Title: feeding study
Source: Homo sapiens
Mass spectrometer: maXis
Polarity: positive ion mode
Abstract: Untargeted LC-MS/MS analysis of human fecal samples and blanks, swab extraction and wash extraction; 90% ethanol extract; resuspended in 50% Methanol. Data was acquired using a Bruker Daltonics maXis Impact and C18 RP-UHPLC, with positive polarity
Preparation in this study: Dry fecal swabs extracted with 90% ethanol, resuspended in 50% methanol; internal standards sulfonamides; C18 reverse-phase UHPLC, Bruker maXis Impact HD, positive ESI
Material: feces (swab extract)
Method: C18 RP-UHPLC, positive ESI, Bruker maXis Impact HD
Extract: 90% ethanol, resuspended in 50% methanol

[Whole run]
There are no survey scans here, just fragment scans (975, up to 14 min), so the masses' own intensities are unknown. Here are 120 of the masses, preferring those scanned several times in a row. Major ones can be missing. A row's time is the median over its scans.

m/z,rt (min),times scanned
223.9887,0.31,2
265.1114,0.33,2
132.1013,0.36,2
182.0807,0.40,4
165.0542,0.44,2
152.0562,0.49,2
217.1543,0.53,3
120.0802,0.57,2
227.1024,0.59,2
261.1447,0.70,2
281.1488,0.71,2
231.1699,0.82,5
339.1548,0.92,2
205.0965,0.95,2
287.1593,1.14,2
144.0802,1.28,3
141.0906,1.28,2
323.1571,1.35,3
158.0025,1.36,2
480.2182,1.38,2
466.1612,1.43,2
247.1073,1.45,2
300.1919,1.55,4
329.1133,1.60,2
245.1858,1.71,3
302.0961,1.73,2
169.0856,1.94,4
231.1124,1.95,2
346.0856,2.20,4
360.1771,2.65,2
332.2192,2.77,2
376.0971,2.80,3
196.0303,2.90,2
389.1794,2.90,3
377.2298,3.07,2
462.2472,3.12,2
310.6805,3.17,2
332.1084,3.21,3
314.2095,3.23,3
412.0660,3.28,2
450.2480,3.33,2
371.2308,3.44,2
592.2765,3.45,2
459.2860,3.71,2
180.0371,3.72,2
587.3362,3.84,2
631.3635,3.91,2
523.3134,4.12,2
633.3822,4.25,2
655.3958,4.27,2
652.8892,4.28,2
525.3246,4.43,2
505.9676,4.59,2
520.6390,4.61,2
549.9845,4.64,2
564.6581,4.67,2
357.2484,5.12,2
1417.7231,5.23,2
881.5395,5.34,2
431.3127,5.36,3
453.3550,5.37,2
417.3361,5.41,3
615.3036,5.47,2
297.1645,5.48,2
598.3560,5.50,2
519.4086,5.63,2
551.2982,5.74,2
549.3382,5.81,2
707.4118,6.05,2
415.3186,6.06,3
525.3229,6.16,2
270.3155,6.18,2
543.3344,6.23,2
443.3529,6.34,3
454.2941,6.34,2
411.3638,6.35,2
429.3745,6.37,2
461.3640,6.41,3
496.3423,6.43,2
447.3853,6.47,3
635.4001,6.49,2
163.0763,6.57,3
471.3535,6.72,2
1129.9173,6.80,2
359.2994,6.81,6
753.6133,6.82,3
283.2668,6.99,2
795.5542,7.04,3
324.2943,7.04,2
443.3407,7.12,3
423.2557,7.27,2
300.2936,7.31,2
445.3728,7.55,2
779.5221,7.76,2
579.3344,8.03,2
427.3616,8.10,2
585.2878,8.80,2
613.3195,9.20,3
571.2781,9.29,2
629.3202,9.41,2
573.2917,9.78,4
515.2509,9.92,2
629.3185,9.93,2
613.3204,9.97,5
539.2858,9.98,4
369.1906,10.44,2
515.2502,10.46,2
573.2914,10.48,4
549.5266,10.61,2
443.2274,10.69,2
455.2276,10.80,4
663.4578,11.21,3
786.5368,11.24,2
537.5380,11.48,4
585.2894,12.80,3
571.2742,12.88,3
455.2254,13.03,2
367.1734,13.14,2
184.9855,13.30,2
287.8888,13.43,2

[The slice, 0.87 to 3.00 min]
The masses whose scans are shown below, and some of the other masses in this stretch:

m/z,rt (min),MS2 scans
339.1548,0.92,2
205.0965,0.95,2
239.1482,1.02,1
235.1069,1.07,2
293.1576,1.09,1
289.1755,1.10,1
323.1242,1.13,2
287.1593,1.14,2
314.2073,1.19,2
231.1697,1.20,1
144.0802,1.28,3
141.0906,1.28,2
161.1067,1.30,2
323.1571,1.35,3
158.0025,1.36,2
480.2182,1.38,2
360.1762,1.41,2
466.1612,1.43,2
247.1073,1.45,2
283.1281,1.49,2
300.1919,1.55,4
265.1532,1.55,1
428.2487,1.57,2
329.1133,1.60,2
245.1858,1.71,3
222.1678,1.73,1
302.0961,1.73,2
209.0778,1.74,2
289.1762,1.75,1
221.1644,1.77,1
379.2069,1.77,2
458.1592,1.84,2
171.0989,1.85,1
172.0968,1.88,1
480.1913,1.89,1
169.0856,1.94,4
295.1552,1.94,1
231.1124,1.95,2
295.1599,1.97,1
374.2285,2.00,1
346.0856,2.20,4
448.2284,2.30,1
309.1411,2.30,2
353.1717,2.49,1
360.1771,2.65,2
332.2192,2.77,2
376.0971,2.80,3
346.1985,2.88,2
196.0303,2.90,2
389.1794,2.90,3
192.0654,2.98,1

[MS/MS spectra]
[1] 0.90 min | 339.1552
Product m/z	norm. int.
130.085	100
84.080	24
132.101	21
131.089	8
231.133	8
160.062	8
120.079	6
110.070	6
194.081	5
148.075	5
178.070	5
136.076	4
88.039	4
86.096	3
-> Likely formula C16H22N2O6 ([M+H]+, ion C16H23N2O6+). Confidence 0.87.
Peaks:
  m/z 231.133 C10H19N2O4+
  m/z 194.081 C10H12NO3+
  m/z 178.070 C6H12NO5+
  m/z 160.062 C6H10NO4+
  m/z 148.075 C9H10NO+
  m/z 136.076 C8H10NO+
  m/z 132.101 C6H14NO2+
  m/z 130.085 C6H12NO2+
  m/z 120.079 C8H10N+
  m/z 84.080 C5H10N+
Structure candidates for C16H22N2O6 [M+H]+, most likely first:
  CC(C)C(NC(=O)CNC(Cc1ccc(O)cc1)C(=O)O)C(=O)O 10%
  not listed 90%

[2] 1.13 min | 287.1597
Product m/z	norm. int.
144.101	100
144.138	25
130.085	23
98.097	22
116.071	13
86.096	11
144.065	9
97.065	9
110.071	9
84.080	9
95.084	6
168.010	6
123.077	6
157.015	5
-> Likely formula C13H22N2O5 ([M+H]+, ion C13H23N2O5+). Confidence 0.83. Likely class: Carboxylic acids and derivatives.
Peaks:
  m/z 144.138 C8H18NO+
  m/z 144.101 C7H14NO2+
  m/z 144.065 C6H10NO3+
  m/z 130.085 C6H12NO2+
  m/z 123.077 C3H11N2O3+
  m/z 116.071 C5H10NO2+
  m/z 98.097 C6H12N+
  m/z 97.065 C6H9O+
  m/z 95.084 C7H11+
  m/z 86.096 C5H12N+
  m/z 84.080 C5H10N+

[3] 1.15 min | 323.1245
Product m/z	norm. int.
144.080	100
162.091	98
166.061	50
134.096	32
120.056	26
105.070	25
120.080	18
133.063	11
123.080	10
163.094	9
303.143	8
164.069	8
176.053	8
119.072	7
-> Ion formula probably C15H19N2O6+. Confidence 0.65.
Peaks:
  m/z 176.053 C6H10NO5+
  m/z 164.069 C9H10NO2+
  m/z 162.091 C10H12NO+
  m/z 144.080 C10H10N+
  m/z 134.096 C9H12N+
  m/z 133.063 C9H9O+
  m/z 123.080 C8H11O+
  m/z 120.080 C8H10N+
  m/z 105.070 C8H9+
Structure candidates for C15H18N2O6 [M+H]+, most likely first:
  O=CC(Cc1ccccc1)NCC(=O)NC(CC(=O)O)C(=O)O (in silico) 12%
  not listed 88%

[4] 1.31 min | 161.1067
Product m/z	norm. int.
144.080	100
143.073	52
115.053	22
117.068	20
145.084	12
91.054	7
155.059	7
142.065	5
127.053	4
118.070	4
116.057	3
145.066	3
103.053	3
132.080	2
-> [M+H]+ of C10H12N2, probably Tryptamine, NCCc1c[nH]c2ccccc12. Confidence 0.83. Likely class: Indoles and derivatives.
Peaks:
  m/z 144.080 C10H10N+ (NH3 lost)
  m/z 117.068 C9H9+ (CH4N2 lost)
  m/z 115.053 C9H7+ (CH6N2 lost)
  m/z 91.054 C7H7+ (C3H6N2 lost)
Structure candidates for C10H12N2 [M+H]+, most likely first:
  Tryptamine, NCCc1c[nH]c2ccccc12 83%
  not listed 17%

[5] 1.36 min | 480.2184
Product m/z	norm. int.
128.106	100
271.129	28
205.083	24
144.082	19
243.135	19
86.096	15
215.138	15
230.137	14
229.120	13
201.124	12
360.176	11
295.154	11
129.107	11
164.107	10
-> Likely formula C19H33N3O11 ([M+H]+, ion C19H34N3O11+). Confidence 0.74.
Peaks:
  m/z 360.176 C15H26N3O7+
  m/z 295.154 C16H23O5+
  m/z 230.137 C11H20NO4+
  m/z 215.138 C10H19N2O3+
  m/z 201.124 C9H17N2O3+
  m/z 164.107 C10H14NO+
  m/z 144.082 C10H10N+
  m/z 128.106 C7H14NO+
  m/z 86.096 C5H12N+

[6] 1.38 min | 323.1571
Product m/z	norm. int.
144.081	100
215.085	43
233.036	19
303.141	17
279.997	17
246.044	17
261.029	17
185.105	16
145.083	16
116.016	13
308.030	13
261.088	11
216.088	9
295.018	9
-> Ion formula probably C14H24N2NaO5+. Another ion of the same compound would help confirm this. Some main peaks are unassigned, so the spectrum may be mixed.

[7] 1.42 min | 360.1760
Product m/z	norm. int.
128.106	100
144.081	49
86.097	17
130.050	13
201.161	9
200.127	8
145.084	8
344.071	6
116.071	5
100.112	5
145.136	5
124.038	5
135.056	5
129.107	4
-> Fragments with one fitting formula: 116.071 C5H10NO2+, 100.112 C6H14N+, 86.097 C5H12N+. Ranked ion formulas (unconfirmed): C15H26N3O7+, score 0.16.

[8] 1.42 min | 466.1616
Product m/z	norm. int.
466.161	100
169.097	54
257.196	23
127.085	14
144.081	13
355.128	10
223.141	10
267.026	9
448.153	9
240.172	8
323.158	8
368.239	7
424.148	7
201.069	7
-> Precursor loses H2O to 448.153, C2H2O to 424.148.

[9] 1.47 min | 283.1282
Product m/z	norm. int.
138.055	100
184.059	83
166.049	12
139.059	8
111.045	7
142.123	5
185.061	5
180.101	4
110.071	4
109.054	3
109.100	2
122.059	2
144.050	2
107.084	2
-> Ranked ion formulas (unconfirmed): C13H19N2O5+, score 0.35.

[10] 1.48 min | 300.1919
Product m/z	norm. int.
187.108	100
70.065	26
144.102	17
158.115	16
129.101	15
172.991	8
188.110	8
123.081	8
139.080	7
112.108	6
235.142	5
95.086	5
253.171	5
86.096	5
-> Likely formula C14H25N3O4 ([M+H]+, ion C14H26N3O4+). Confidence 0.88.
Peaks:
  m/z 235.142 C13H19N2O2+
  m/z 187.108 C8H15N2O3+
  m/z 158.115 C8H16NO2+
  m/z 144.102 C7H14NO2+
  m/z 129.101 C6H13N2O+
  m/z 123.081 C8H11O+
  m/z 95.086 C7H11+
  m/z 86.096 C5H12N+
  m/z 70.065 C4H8N+

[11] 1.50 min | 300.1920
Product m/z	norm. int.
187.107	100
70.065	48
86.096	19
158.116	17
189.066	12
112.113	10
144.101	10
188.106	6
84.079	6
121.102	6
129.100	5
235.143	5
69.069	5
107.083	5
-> Likely formula C14H25N3O4 ([M+H]+, ion C14H26N3O4+). Confidence 0.89.
Peaks:
  m/z 235.143 C13H19N2O2+
  m/z 188.106 C12H14NO+
  m/z 187.107 C8H15N2O3+
  m/z 158.116 C8H16NO2+
  m/z 144.101 C7H14NO2+
  m/z 129.100 C6H13N2O+
  m/z 121.102 C9H13+
  m/z 112.113 C7H14N+
  m/z 107.083 C8H11+
  m/z 86.096 C5H12N+
  m/z 84.079 C5H10N+
  m/z 70.065 C4H8N+
  m/z 69.069 C5H9+

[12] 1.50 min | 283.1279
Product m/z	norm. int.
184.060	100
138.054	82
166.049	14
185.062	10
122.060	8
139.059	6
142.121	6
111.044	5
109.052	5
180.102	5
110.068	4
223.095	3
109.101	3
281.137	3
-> Ranked ion formulas (unconfirmed): C13H19N2O5+, score 0.23.

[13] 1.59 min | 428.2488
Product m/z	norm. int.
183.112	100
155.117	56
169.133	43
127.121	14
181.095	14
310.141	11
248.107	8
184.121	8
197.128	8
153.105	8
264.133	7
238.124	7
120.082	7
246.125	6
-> Likely formula C19H33N5O6 ([M+H]+, ion C19H34N5O6+). Confidence 0.85. Likely class: Carboxylic acids and derivatives.
Peaks:
  m/z 264.133 C13H18N3O3+
  m/z 238.124 C16H16NO+
  m/z 197.128 C10H17N2O2+
  m/z 183.112 C9H15N2O2+
  m/z 169.133 C9H17N2O+
  m/z 155.117 C8H15N2O+
  m/z 127.121 C7H15N2+
  m/z 120.082 C8H10N+

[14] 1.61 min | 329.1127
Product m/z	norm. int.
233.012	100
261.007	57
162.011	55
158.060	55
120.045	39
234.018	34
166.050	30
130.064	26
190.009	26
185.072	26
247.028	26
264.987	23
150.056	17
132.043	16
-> Unknown.

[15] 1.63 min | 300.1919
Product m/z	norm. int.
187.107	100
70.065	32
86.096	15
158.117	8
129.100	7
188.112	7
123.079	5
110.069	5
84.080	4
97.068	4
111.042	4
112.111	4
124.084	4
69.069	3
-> Likely formula C14H25N3O4 ([M+H]+, ion C14H26N3O4+). Confidence 0.96.
Peaks:
  m/z 187.107 C8H15N2O3+
  m/z 158.117 C8H16NO2+
  m/z 129.100 C6H13N2O+
  m/z 110.069 C5H8N3+
  m/z 86.096 C5H12N+
  m/z 84.080 C5H10N+
  m/z 70.065 C4H8N+
Structure candidates for C14H25N3O4 [M+H]+, most likely first:
  Ile-Pro-Ala, CCC(C)C(N)C(=O)N1CCCC1C(=O)NC(C)C(=O)O 6%
  Leu-Pro-Ala, CC(C)CC(N)C(=O)N1CCCC1C(=O)NC(C)C(=O)O 4%
  not listed 90%

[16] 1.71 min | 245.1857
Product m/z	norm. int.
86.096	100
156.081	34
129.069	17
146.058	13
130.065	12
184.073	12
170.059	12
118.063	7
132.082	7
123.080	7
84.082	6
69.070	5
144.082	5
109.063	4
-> [M+H]+ of C12H24N2O3; probably Leucylleucine, CC(C)CC(N)C(=O)NC(CC(C)C)C(=O)O or a near isomer. Confidence 0.72. Likely class: Carboxylic acids and derivatives.
Peaks:
  m/z 132.082 C9H10N+
  m/z 130.065 C9H8N+
  m/z 129.069 C10H9+
  m/z 123.080 C8H11O+
  m/z 118.063 C8H8N+
  m/z 109.063 C7H9O+
  m/z 86.096 C5H12N+
  m/z 84.082 C5H10N+
  m/z 69.070 C5H9+

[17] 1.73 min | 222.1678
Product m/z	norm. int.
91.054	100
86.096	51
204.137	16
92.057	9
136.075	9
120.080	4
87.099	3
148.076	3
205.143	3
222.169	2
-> Likely formula C13H20N2O ([M+H]+, ion C13H21N2O+). Confidence 0.93. Likely class: Benzene and substituted derivatives. The selected precursor is its M+1 isotope peak.

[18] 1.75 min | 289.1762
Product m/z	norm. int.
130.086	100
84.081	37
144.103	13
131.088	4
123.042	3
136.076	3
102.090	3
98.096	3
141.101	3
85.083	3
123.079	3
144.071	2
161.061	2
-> Likely formula C13H24N2O5 ([M+H]+, ion C13H25N2O5+). Confidence 0.98. Likely class: Carboxylic acids and derivatives.
Peaks:
  m/z 144.103 C7H14NO2+
  m/z 130.086 C6H12NO2+
  m/z 84.081 C5H10N+

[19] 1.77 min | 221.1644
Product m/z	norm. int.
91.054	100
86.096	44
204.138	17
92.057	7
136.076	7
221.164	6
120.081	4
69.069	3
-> Likely formula C13H20N2O ([M+H]+, ion C13H21N2O+). Confidence 0.99. Likely class: Benzene and substituted derivatives.
Peaks:
  m/z 221.164 C13H21N2O+ (precursor)
  m/z 204.138 C13H18NO+ (NH3 lost)
  m/z 136.076 C8H10NO+ (C5H11N lost)
  m/z 120.081 C8H10N+
  m/z 91.054 C7H7+
  m/z 86.096 C5H12N+
Structure candidates for C13H20N2O [M+H]+, most likely first:
  N-(5-aminopentyl)-2-phenylacetamide, NCCCCCNC(=O)Cc1ccccc1 (in silico) 22%
  not listed 78%

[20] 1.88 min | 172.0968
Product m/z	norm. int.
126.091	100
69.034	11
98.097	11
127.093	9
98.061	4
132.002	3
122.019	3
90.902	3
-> Likely formula C8H13NO3 ([M+H]+, ion C8H14NO3+). Confidence 0.96. Likely class: Carboxylic acids and derivatives.
Peaks:
  m/z 126.091 C7H12NO+ (CH2O2 lost)
  m/z 98.097 C6H12N+ (C2H2O3 lost)
  m/z 98.061 C5H8NO+ (C3H6O2 lost)
  m/z 69.034 C4H5O+

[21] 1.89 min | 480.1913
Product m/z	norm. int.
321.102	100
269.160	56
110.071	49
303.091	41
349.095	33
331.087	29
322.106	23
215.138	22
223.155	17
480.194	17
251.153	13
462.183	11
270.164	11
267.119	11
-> Precursor loses H2O to 462.183. Ranked ion formulas (unconfirmed): C29H26N3O4+, score 0.26.

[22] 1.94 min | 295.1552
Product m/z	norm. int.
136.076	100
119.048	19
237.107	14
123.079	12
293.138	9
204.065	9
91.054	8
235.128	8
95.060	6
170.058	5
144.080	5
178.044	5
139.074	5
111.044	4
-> Ranked ion formulas (unconfirmed): C17H19N4O+, score 0.34.

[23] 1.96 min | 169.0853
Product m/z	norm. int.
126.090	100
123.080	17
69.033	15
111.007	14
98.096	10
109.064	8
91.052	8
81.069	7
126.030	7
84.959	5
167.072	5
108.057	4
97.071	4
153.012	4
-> Likely formula C9H12O3 ([M+H]+, ion C9H13O3+). Some main peaks are unassigned, so the spectrum may be mixed.

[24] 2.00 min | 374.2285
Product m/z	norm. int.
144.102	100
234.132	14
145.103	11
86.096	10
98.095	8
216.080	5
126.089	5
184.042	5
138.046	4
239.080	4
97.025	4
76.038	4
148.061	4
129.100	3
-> Ion formula probably C17H32N3O6+. Confidence 0.73.
Peaks:
  m/z 234.132 C10H20NO5+
  m/z 144.102 C7H14NO2+
  m/z 126.089 C7H12NO+
  m/z 98.095 C6H12N+
  m/z 86.096 C5H12N+

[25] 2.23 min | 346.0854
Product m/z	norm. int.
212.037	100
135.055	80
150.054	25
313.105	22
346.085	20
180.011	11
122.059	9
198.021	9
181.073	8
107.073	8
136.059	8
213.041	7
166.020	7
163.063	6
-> Likely formula C16H15N3O4S ([M+H]+, ion C16H16N3O4S+). Confidence 0.98. Likely class: Benzimidazoles.
Peaks:
  m/z 346.085 C16H16N3O4S+ (precursor)
  m/z 212.037 C9H10NO3S+
  m/z 198.021 C8H8NO3S+
  m/z 180.011 C8H6NO2S+
  m/z 150.054 C8H8NO2+
  m/z 135.055 C7H7N2O+
  m/z 122.059 C7H8NO+
Structure candidates for C16H15N3O4S [M+H]+, most likely first:
  COc1c(C(=O)O)cnc(CSc2nc3ccc(O)cc3[nH]2)c1C (in silico) 19%
  not listed 81%

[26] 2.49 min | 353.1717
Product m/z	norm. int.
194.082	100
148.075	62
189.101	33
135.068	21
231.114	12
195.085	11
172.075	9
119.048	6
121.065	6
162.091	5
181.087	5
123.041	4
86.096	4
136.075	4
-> Likely formula C17H24N2O6 ([M+H]+, ion C17H25N2O6+). Confidence 0.95. Likely class: Carboxylic acids and derivatives.
Peaks:
  m/z 231.114 C13H15N2O2+
  m/z 194.082 C10H12NO3+
  m/z 189.101 C11H13N2O+
  m/z 181.087 C10H13O3+
  m/z 172.075 C11H10NO+
  m/z 162.091 C10H12NO+
  m/z 148.075 C9H10NO+
  m/z 136.075 C8H10NO+
  m/z 123.041 C2H7N2O4+
  m/z 121.065 C8H9O+
  m/z 119.048 C8H7O+
  m/z 86.096 C5H12N+
Structure candidates for C17H24N2O6 [M+H]+, most likely first:
  CC(C)CC(NC(=O)C(Cc1ccc(O)cc1)NCC(=O)O)C(=O)O (in silico) 17%
  CC(C)CC(NC(=O)CNC(Cc1ccc(O)cc1)C(=O)O)C(=O)O (in silico) 5%
  not listed 78%

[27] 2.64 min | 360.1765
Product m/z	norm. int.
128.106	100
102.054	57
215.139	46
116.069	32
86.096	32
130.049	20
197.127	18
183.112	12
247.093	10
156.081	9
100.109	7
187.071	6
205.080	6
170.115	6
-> Likely formula C15H25N3O7 ([M+H]+, ion C15H26N3O7+). Confidence 0.95.
Peaks:
  m/z 215.139 C10H19N2O3+
  m/z 205.080 C7H13N2O5+
  m/z 197.127 C10H17N2O2+
  m/z 187.071 C7H11N2O4+
  m/z 183.112 C9H15N2O2+
  m/z 170.115 C9H16NO2+
  m/z 156.081 C11H10N+
  m/z 130.049 C5H8NO3+
  m/z 128.106 C7H14NO+
  m/z 116.069 C5H10NO2+
  m/z 102.054 C4H8NO2+
  m/z 86.096 C5H12N+

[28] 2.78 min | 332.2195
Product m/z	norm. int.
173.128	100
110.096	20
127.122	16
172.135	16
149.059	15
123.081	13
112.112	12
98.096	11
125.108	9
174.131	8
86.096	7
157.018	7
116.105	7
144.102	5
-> Likely formula C15H29N3O5 ([M+H]+, ion C15H30N3O5+). Confidence 0.92. Likely class: Carboxylic acids and derivatives.
Peaks:
  m/z 173.128 C8H17N2O2+
  m/z 149.059 C9H9O2+
  m/z 144.102 C7H14NO2+
  m/z 127.122 C7H15N2+
  m/z 125.108 C7H13N2+
  m/z 123.081 C8H11O+
  m/z 116.105 C6H14NO+
  m/z 112.112 C7H14N+
  m/z 110.096 C7H12N+
  m/z 98.096 C6H12N+
  m/z 86.096 C5H12N+

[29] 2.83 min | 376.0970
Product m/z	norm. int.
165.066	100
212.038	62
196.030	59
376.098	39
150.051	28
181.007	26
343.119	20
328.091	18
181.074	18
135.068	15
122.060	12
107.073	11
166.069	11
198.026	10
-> Likely formula C17H17N3O5S ([M+H]+, ion C17H18N3O5S+). Confidence 0.93. Likely class: Benzimidazoles.
Peaks:
  m/z 376.098 C17H18N3O5S+ (precursor)
  m/z 328.091 C16H14N3O5+ (CH4S lost)
  m/z 212.038 C9H10NO3S+
  m/z 181.074 C12H9N2+
  m/z 181.007 C7H5N2O2S+
  m/z 165.066 C8H9N2O2+
  m/z 150.051 C3H8N3O4+
  m/z 122.060 C7H8NO+

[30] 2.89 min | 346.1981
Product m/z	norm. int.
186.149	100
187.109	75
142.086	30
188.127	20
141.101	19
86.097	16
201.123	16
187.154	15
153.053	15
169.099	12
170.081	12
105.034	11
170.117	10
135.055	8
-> Likely formula C15H27N3O6 ([M+H]+, ion C15H28N3O6+). This scan alone may not settle the call. Confidence 0.92.
Peaks:
  m/z 201.123 C9H17N2O3+
  m/z 188.127 C9H18NO3+
  m/z 187.109 C8H15N2O3+
  m/z 186.149 C10H20NO2+
  m/z 170.117 C9H16NO2+
  m/z 170.081 C8H12NO3+
  m/z 169.099 C13H13+
  m/z 142.086 C7H12NO2+
  m/z 141.101 C7H13N2O+
  m/z 135.055 C7H7N2O+
  m/z 105.034 C7H5O+
  m/z 86.097 C5H12N+

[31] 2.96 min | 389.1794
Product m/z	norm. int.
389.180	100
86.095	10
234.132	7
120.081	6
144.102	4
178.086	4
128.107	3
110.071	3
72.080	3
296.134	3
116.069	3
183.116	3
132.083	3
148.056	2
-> Likely formula C19H24N4O5 ([M+H]+, ion C19H25N4O5+). This scan alone may not settle the call. Confidence 0.84.
Peaks:
  m/z 389.180 C19H25N4O5+ (precursor)
  m/z 234.132 C10H20NO5+
  m/z 183.116 C14H15+
  m/z 178.086 C10H12NO2+
  m/z 144.102 C7H14NO2+
  m/z 128.107 C7H14NO+
  m/z 120.081 C8H10N+
  m/z 110.071 C5H8N3+
  m/z 86.095 C5H12N+
  m/z 72.080 C4H10N+

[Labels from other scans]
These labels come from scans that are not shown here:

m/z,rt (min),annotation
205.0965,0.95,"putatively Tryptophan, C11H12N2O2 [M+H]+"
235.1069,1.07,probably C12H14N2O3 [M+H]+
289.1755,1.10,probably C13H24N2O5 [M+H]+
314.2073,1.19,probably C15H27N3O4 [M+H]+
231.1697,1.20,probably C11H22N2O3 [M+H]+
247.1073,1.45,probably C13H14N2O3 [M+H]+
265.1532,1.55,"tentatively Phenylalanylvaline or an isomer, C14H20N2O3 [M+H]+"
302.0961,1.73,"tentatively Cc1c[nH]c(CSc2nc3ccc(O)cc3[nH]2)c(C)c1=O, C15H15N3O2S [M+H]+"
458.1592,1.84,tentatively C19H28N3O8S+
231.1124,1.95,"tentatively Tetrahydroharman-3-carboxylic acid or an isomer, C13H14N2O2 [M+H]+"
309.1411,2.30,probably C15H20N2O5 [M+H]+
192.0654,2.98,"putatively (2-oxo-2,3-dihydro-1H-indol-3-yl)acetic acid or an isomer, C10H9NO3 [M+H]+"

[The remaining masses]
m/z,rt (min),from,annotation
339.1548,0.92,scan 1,probably C16H22N2O6 [M+H]+
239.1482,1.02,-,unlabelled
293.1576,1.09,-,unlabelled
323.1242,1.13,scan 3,tentatively C15H19N2O6+
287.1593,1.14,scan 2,probably C13H22N2O5 [M+H]+
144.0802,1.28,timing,probably [M+H-NH3]+ of the molecule that gives 161.1067 (likely Tryptamine)
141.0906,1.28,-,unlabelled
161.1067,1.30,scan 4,"likely Tryptamine, C10H12N2 [M+H]+"
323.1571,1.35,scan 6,tentatively C14H24N2NaO5+ (the spectrum may be mixed)
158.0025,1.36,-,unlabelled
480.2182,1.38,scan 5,probably C19H33N3O11 [M+H]+
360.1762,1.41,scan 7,unlabelled
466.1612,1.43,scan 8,unlabelled
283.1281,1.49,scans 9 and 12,unlabelled
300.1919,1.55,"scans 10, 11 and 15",probably C14H25N3O4 [M+H]+
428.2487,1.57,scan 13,probably C19H33N5O6 [M+H]+
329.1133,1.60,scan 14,unlabelled
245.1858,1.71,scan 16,"likely Leucylleucine or an isomer, C12H24N2O3 [M+H]+"
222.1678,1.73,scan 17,perhaps an isotope peak of C13H21N2O+
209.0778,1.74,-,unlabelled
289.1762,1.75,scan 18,probably C13H24N2O5 [M+H]+
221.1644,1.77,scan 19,probably C13H20N2O [M+H]+
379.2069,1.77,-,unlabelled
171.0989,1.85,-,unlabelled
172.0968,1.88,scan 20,probably C8H13NO3 [M+H]+
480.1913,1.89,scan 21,unlabelled
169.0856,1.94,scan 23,probably C9H12O3 [M+H]+ (the spectrum may be mixed)
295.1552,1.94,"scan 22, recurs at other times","unlabelled (perhaps background, or a peak's tail)"
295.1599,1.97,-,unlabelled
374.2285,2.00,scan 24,tentatively C17H32N3O6+
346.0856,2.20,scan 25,probably C16H15N3O4S [M+H]+
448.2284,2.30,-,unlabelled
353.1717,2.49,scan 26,probably C17H24N2O6 [M+H]+
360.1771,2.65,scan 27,probably C15H25N3O7 [M+H]+
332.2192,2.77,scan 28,probably C15H29N3O5 [M+H]+
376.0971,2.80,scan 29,probably C17H17N3O5S [M+H]+
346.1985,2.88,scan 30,probably C15H27N3O6 [M+H]+
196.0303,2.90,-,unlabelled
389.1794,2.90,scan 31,probably C19H24N4O5 [M+H]+

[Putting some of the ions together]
- At 1.30 min, 2 masses probably come from one molecule, likely Tryptamine (C10H12N2): 161.1067 [M+H]+ and 144.0802 [M+H-NH3]+.